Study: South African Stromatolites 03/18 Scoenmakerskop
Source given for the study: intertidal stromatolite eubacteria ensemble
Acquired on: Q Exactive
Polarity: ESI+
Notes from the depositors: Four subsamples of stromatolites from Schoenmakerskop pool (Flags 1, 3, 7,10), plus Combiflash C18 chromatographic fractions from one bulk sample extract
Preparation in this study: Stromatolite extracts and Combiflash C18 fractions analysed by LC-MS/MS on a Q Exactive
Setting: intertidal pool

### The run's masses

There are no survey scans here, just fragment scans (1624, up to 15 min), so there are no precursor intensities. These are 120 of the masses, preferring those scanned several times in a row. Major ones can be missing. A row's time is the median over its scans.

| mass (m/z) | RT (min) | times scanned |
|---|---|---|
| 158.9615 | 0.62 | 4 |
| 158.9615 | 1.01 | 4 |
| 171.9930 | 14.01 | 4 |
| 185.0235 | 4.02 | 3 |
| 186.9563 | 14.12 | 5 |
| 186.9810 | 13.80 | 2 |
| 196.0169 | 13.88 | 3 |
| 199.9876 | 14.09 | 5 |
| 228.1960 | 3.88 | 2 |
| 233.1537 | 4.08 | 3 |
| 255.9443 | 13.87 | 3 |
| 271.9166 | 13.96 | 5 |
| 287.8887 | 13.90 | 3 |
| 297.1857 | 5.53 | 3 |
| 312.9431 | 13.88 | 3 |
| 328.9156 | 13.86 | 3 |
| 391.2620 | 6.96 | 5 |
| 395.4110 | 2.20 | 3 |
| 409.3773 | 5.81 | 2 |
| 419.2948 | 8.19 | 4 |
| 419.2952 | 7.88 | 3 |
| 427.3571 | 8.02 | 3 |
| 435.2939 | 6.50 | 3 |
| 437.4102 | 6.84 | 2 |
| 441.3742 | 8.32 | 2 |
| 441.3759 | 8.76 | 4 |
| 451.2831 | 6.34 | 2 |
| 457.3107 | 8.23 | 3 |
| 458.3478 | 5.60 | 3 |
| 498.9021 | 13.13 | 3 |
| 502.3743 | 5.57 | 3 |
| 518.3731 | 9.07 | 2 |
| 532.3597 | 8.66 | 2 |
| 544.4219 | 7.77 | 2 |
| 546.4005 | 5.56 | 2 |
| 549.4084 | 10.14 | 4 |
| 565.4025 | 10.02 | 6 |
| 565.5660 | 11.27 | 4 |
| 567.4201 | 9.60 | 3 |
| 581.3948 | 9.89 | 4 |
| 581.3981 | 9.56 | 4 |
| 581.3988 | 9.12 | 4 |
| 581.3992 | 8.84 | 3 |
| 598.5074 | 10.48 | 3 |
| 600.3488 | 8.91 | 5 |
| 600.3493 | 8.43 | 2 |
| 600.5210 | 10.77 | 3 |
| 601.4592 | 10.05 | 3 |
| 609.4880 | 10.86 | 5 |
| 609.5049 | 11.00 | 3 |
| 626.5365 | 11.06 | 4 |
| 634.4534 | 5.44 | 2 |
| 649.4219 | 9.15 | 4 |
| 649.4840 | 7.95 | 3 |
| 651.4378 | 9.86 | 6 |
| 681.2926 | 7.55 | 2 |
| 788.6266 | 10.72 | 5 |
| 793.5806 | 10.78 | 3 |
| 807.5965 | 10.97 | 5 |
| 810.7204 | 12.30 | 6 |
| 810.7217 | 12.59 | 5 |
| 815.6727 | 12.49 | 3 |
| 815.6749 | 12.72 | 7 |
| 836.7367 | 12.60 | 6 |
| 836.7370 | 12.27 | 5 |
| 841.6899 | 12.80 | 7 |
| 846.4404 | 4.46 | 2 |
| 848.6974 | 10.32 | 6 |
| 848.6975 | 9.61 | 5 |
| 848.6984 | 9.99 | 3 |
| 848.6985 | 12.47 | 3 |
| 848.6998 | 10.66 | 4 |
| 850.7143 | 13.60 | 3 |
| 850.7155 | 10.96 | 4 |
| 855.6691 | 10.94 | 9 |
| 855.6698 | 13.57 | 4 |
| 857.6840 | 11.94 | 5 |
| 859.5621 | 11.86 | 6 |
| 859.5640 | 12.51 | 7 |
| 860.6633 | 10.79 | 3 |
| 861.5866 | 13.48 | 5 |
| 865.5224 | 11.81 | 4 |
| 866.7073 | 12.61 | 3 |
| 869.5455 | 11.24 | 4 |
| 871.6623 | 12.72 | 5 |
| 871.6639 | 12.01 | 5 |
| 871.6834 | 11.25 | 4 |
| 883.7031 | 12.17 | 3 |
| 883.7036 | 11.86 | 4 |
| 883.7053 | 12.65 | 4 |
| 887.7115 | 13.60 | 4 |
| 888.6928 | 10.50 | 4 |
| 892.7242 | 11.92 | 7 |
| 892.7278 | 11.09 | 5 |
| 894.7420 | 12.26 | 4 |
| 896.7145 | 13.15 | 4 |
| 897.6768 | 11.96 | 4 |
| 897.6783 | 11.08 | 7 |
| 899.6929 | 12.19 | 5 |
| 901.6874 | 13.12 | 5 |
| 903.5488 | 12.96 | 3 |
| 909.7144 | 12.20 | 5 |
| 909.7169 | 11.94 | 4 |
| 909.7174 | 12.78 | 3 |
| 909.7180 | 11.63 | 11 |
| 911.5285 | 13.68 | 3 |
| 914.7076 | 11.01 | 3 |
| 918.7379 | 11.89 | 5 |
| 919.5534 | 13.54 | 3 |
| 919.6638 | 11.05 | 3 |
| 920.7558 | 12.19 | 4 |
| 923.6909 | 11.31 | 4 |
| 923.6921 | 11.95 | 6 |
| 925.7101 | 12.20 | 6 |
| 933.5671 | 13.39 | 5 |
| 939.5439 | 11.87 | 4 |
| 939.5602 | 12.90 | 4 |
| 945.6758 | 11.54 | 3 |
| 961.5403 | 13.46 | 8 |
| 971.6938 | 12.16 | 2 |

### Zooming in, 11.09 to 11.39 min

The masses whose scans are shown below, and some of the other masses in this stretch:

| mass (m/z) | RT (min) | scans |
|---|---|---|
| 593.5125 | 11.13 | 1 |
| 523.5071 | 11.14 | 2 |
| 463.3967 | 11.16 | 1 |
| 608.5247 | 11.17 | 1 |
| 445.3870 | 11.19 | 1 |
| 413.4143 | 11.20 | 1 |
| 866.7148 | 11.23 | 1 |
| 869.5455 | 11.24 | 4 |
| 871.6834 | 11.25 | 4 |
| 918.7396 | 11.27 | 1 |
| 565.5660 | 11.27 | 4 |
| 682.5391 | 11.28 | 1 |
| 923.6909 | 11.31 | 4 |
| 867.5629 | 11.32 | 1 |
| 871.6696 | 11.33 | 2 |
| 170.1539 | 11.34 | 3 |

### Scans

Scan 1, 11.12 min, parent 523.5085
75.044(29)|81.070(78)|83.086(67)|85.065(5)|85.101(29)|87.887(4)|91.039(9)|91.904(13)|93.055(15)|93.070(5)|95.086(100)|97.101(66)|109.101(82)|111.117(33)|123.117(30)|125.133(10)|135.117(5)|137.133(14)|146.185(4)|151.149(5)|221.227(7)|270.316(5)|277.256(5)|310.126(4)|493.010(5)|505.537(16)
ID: Best ion formula, uncertain: C34H67O3+. (p = 0.77).
Peaks:
75.044 C3H7O2+
81.070 C6H9+
83.086 C6H11+
85.065 C5H9O+
85.101 C6H13+
91.039 C3H7O3+
93.055 C3H9O3+
93.070 C7H9+
95.086 C7H11+
97.101 C7H13+
109.101 C8H13+
111.117 C8H15+
123.117 C9H15+
125.133 C9H17+
135.117 C10H15+
137.133 C10H17+
221.227 C16H29+

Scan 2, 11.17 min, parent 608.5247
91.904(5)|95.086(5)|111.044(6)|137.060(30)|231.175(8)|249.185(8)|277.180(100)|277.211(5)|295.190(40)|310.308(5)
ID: Best ion formula, uncertain: C37H70NO5+. Another ion of the same compound would help confirm this. (p = 0.86).
Peaks:
95.086 C7H11+
111.044 C6H7O2+
137.060 C8H9O2+
231.175 C16H23O+
249.185 C16H25O2+
277.180 C17H25O3+
295.190 C17H27O4+

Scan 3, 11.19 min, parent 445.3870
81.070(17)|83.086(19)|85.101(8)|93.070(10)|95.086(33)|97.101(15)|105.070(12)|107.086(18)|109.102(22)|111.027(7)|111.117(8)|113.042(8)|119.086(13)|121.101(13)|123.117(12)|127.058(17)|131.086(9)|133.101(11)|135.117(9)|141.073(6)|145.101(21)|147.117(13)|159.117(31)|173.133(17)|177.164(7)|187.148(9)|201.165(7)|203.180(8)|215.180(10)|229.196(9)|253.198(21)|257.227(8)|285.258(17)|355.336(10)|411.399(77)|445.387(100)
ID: Best ion formula, uncertain: C30H53S+. (p = 0.58).
Peaks:
81.070 C6H9+
83.086 C6H11+
85.101 C6H13+
93.070 C7H9+
95.086 C7H11+
97.101 C7H13+
105.070 C8H9+
107.086 C8H11+
109.102 C8H13+
111.027 C6H7S+
111.117 C8H15+
113.042 C6H9S+
119.086 C9H11+
121.101 C9H13+
123.117 C9H15+
127.058 C7H11S+
131.086 C10H11+
133.101 C10H13+
135.117 C10H15+
141.073 C8H13S+
145.101 C11H13+
147.117 C11H15+
159.117 C12H15+
173.133 C13H17+
177.164 C13H21+
187.148 C14H19+
201.165 C15H21+
203.180 C15H23+
215.180 C16H23+
229.196 C17H25+
253.198 C16H29S+
257.227 C19H29+
285.258 C21H33+
355.336 C26H43+ (C4H10S lost)
411.399 C30H51+ (H2S lost)
445.387 C30H53S+ (precursor)
Ranked candidates for C30H52S [M+H]+:
CC(C)CCCC(C)C1CCC2C3CC=C4CC(SC(C)C)CCC4(C)C3CCC12C (33%)
CCCSC1CCC2(C)C(=CCC3C2CCC2(C)C(C(C)CCCC(C)C)CCC32)C1 (11%)
CC(C)CCCC(C)C1CCC2(C)C1(C)CCC1(C)C3(C)CCC(S)CC3=CCC12C (7%)
none of these (49%)

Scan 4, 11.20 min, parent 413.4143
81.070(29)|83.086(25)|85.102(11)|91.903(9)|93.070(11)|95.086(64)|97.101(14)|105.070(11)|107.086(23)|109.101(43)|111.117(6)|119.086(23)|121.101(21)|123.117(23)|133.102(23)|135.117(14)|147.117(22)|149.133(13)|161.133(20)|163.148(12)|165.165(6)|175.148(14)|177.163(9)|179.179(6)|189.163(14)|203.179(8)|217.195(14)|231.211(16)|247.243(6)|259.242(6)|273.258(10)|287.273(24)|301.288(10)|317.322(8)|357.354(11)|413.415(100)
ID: Best ion formula, uncertain: C30H53+. (p = 0.59).
Peaks:
81.070 C6H9+
83.086 C6H11+
85.102 C6H13+
93.070 C7H9+
95.086 C7H11+
97.101 C7H13+
105.070 C8H9+
107.086 C8H11+
109.101 C8H13+
111.117 C8H15+
119.086 C9H11+
121.101 C9H13+
123.117 C9H15+
133.102 C10H13+
135.117 C10H15+
147.117 C11H15+
149.133 C11H17+
161.133 C12H17+
163.148 C12H19+
165.165 C12H21+
175.148 C13H19+
177.163 C13H21+
179.179 C13H23+
189.163 C14H21+
203.179 C15H23+
217.195 C16H25+
231.211 C17H27+
247.243 C18H31+
259.242 C19H31+
273.258 C20H33+
287.273 C21H35+
301.288 C22H37+
413.415 C30H53+ (precursor)

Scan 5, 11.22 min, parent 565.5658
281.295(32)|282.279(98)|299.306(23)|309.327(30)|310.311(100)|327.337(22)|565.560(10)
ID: [M+H]+ of C36H72N2O2; probably N-[2-(hexadecanoylamino)ethyl]octadecanamide, CCCCCCCCCCCCCCCCCC(=O)NCCNC(=O)CCCCCCCCCCCCCCC or a near isomer. (p = 0.73). Class: Fatty Acyls.
Peaks:
281.295 C18H37N2+
282.279 C18H36NO+
299.306 C18H39N2O+
309.327 C20H41N2+
310.311 C20H40NO+
327.337 C20H43N2O+

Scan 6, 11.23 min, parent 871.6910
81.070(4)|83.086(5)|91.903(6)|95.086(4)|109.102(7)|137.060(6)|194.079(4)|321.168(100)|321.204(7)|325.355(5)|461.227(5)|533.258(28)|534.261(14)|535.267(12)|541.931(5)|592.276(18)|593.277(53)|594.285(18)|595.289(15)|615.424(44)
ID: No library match. No confident formula. Fragments with one fitting formula: 109.102 C8H13+, 83.086 C6H11+.

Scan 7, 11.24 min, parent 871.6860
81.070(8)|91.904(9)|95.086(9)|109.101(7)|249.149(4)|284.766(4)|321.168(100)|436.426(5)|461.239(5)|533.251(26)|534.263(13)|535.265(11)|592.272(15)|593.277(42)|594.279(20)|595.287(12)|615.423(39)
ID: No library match. No confident formula. Fragments with one fitting formula: 109.101 C8H13+, 95.086 C7H11+, 81.070 C6H9+.

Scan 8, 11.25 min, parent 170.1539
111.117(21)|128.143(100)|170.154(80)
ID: C10H20NO+; most likely C10H19NO as [M+H]+. No structure assigned. (p = 0.92).
Peaks:
111.117 C8H15+ (C2H5NO lost)
128.143 C8H18N+ (C2H2O lost)
170.154 C10H20NO+ (precursor)

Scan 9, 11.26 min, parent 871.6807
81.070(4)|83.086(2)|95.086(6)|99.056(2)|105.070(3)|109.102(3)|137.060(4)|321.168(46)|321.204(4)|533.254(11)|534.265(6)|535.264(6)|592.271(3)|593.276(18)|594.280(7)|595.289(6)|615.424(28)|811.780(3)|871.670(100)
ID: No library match. No confident formula. Fragments with one fitting formula: 109.102 C8H13+, 105.070 C8H9+, 95.086 C7H11+, 81.070 C6H9+.

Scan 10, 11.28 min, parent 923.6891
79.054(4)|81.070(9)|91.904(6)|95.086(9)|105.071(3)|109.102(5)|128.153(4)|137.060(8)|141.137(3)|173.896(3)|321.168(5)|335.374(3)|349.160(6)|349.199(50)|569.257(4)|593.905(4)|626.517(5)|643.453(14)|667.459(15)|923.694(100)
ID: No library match. No confident formula. Fragments with one fitting formula: 109.102 C8H13+, 105.071 C8H9+, 95.086 C7H11+, 81.070 C6H9+, 79.054 C6H7+.

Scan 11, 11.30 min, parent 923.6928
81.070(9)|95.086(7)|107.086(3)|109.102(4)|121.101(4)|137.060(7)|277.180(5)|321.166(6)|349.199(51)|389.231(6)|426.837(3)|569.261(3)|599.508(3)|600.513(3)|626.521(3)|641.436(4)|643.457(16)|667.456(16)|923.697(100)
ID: Best ion formula, uncertain: C55H96NaO9+.
Peaks:
81.070 C6H9+
95.086 C7H11+
107.086 C8H11+
109.102 C8H13+
121.101 C9H13+
137.060 C8H9O2+
277.180 C17H25O3+
349.199 C18H30NaO5+
667.456 C39H64NaO7+
923.697 C55H96NaO9+ (precursor)

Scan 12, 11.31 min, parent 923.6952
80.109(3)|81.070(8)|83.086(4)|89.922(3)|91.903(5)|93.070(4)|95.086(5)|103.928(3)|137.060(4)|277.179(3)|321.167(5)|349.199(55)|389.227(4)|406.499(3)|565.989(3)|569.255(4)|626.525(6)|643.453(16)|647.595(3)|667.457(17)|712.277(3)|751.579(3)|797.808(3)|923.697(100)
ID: Best ion formula, uncertain: C55H96NaO9+.
Peaks:
81.070 C6H9+
83.086 C6H11+
93.070 C7H9+
95.086 C7H11+
137.060 C8H9O2+
277.179 C17H25O3+
321.167 C16H26NaO5+
349.199 C18H30NaO5+
389.227 C30H29+
626.525 C39H71NaO4+•
643.453 C37H64NaO7+
647.595 C40H80NaO4+
667.457 C39H64NaO7+
923.697 C55H96NaO9+ (precursor)

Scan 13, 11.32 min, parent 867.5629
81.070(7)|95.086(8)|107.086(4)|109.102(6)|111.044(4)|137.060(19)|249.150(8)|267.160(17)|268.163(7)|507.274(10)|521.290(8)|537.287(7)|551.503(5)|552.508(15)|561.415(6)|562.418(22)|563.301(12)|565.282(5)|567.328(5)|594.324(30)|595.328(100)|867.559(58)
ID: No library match. No confident formula. Fragments with one fitting formula: 109.102 C8H13+, 95.086 C7H11+, 81.070 C6H9+.

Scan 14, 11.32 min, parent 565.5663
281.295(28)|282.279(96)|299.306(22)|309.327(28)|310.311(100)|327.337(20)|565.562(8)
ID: [M+H]+ of C36H72N2O2; probably N-[2-(hexadecanoylamino)ethyl]octadecanamide, CCCCCCCCCCCCCCCCCC(=O)NCCNC(=O)CCCCCCCCCCCCCCC or a near isomer. (p = 0.73). Class: Fatty Acyls.
Peaks:
281.295 C18H37N2+
282.279 C18H36NO+
299.306 C18H39N2O+
309.327 C20H41N2+
310.311 C20H40NO+
327.337 C20H43N2O+
565.562 C36H73N2O2+ (precursor)

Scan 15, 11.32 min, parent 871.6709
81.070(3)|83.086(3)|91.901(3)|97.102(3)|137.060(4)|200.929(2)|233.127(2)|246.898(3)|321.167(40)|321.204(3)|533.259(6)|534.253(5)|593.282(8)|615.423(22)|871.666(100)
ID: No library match. No confident formula. Fragments with one fitting formula: 137.060 C8H9O2+, 97.102 C7H13+, 83.086 C6H11+, 81.070 C6H9+.

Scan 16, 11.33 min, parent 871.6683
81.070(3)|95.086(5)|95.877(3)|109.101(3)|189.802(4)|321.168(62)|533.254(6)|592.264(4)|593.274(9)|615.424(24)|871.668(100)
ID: C51H92NaO9+; most likely C51H92O9 as [M+Na]+. No structure assigned. (p = 0.88).
Peaks:
81.070 C6H9+
95.086 C7H11+
109.101 C8H13+
321.168 C16H26NaO5+
615.424 C35H60NaO7+
871.668 C51H92NaO9+ (precursor)

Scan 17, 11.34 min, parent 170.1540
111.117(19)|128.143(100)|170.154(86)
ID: C10H20NO+; most likely C10H19NO as [M+H]+. No structure assigned. (p = 0.92).
Peaks:
111.117 C8H15+ (C2H5NO lost)
128.143 C8H18N+ (C2H2O lost)
170.154 C10H20NO+ (precursor)

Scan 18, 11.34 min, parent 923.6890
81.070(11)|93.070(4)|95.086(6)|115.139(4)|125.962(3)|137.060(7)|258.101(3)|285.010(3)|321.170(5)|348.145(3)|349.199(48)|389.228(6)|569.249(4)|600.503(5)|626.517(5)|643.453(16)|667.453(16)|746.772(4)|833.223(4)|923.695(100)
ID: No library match. No confident formula. Fragments with one fitting formula: 95.086 C7H11+, 93.070 C7H9+, 81.070 C6H9+.

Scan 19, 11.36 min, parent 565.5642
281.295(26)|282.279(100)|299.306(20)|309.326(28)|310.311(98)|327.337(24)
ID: [M+H]+ of C36H72N2O2; probably N-[2-(hexadecanoylamino)ethyl]octadecanamide, CCCCCCCCCCCCCCCCCC(=O)NCCNC(=O)CCCCCCCCCCCCCCC or a near isomer. (p = 0.73).
Peaks:
281.295 C18H37N2+
282.279 C18H36NO+
299.306 C18H39N2O+
309.326 C20H41N2+
310.311 C20H40NO+
327.337 C20H43N2O+

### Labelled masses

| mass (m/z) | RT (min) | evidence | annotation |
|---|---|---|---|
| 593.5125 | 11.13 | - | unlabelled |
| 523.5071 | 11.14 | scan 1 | tentatively C34H67O3+ |
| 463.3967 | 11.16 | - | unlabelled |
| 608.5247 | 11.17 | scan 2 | tentatively C37H70NO5+ |
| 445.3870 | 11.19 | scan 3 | tentatively C30H53S+ |
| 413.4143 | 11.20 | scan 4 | tentatively C30H53+ |
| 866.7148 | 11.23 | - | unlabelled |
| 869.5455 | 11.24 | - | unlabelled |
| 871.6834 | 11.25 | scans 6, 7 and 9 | unlabelled |
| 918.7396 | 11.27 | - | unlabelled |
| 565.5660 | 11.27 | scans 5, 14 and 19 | likely N-[2-(hexadecanoylamino)ethyl]octadecanamide or an isomer, C36H72N2O2 [M+H]+, usually a lab contaminant |
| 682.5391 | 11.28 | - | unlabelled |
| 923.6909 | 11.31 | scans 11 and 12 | tentatively C55H96NaO9+ |
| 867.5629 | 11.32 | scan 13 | unlabelled |
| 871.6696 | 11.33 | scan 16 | probably C51H92O9 [M+Na]+ |
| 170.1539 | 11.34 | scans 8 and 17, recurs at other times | probably C10H19NO [M+H]+ (perhaps background, or a peak's tail) |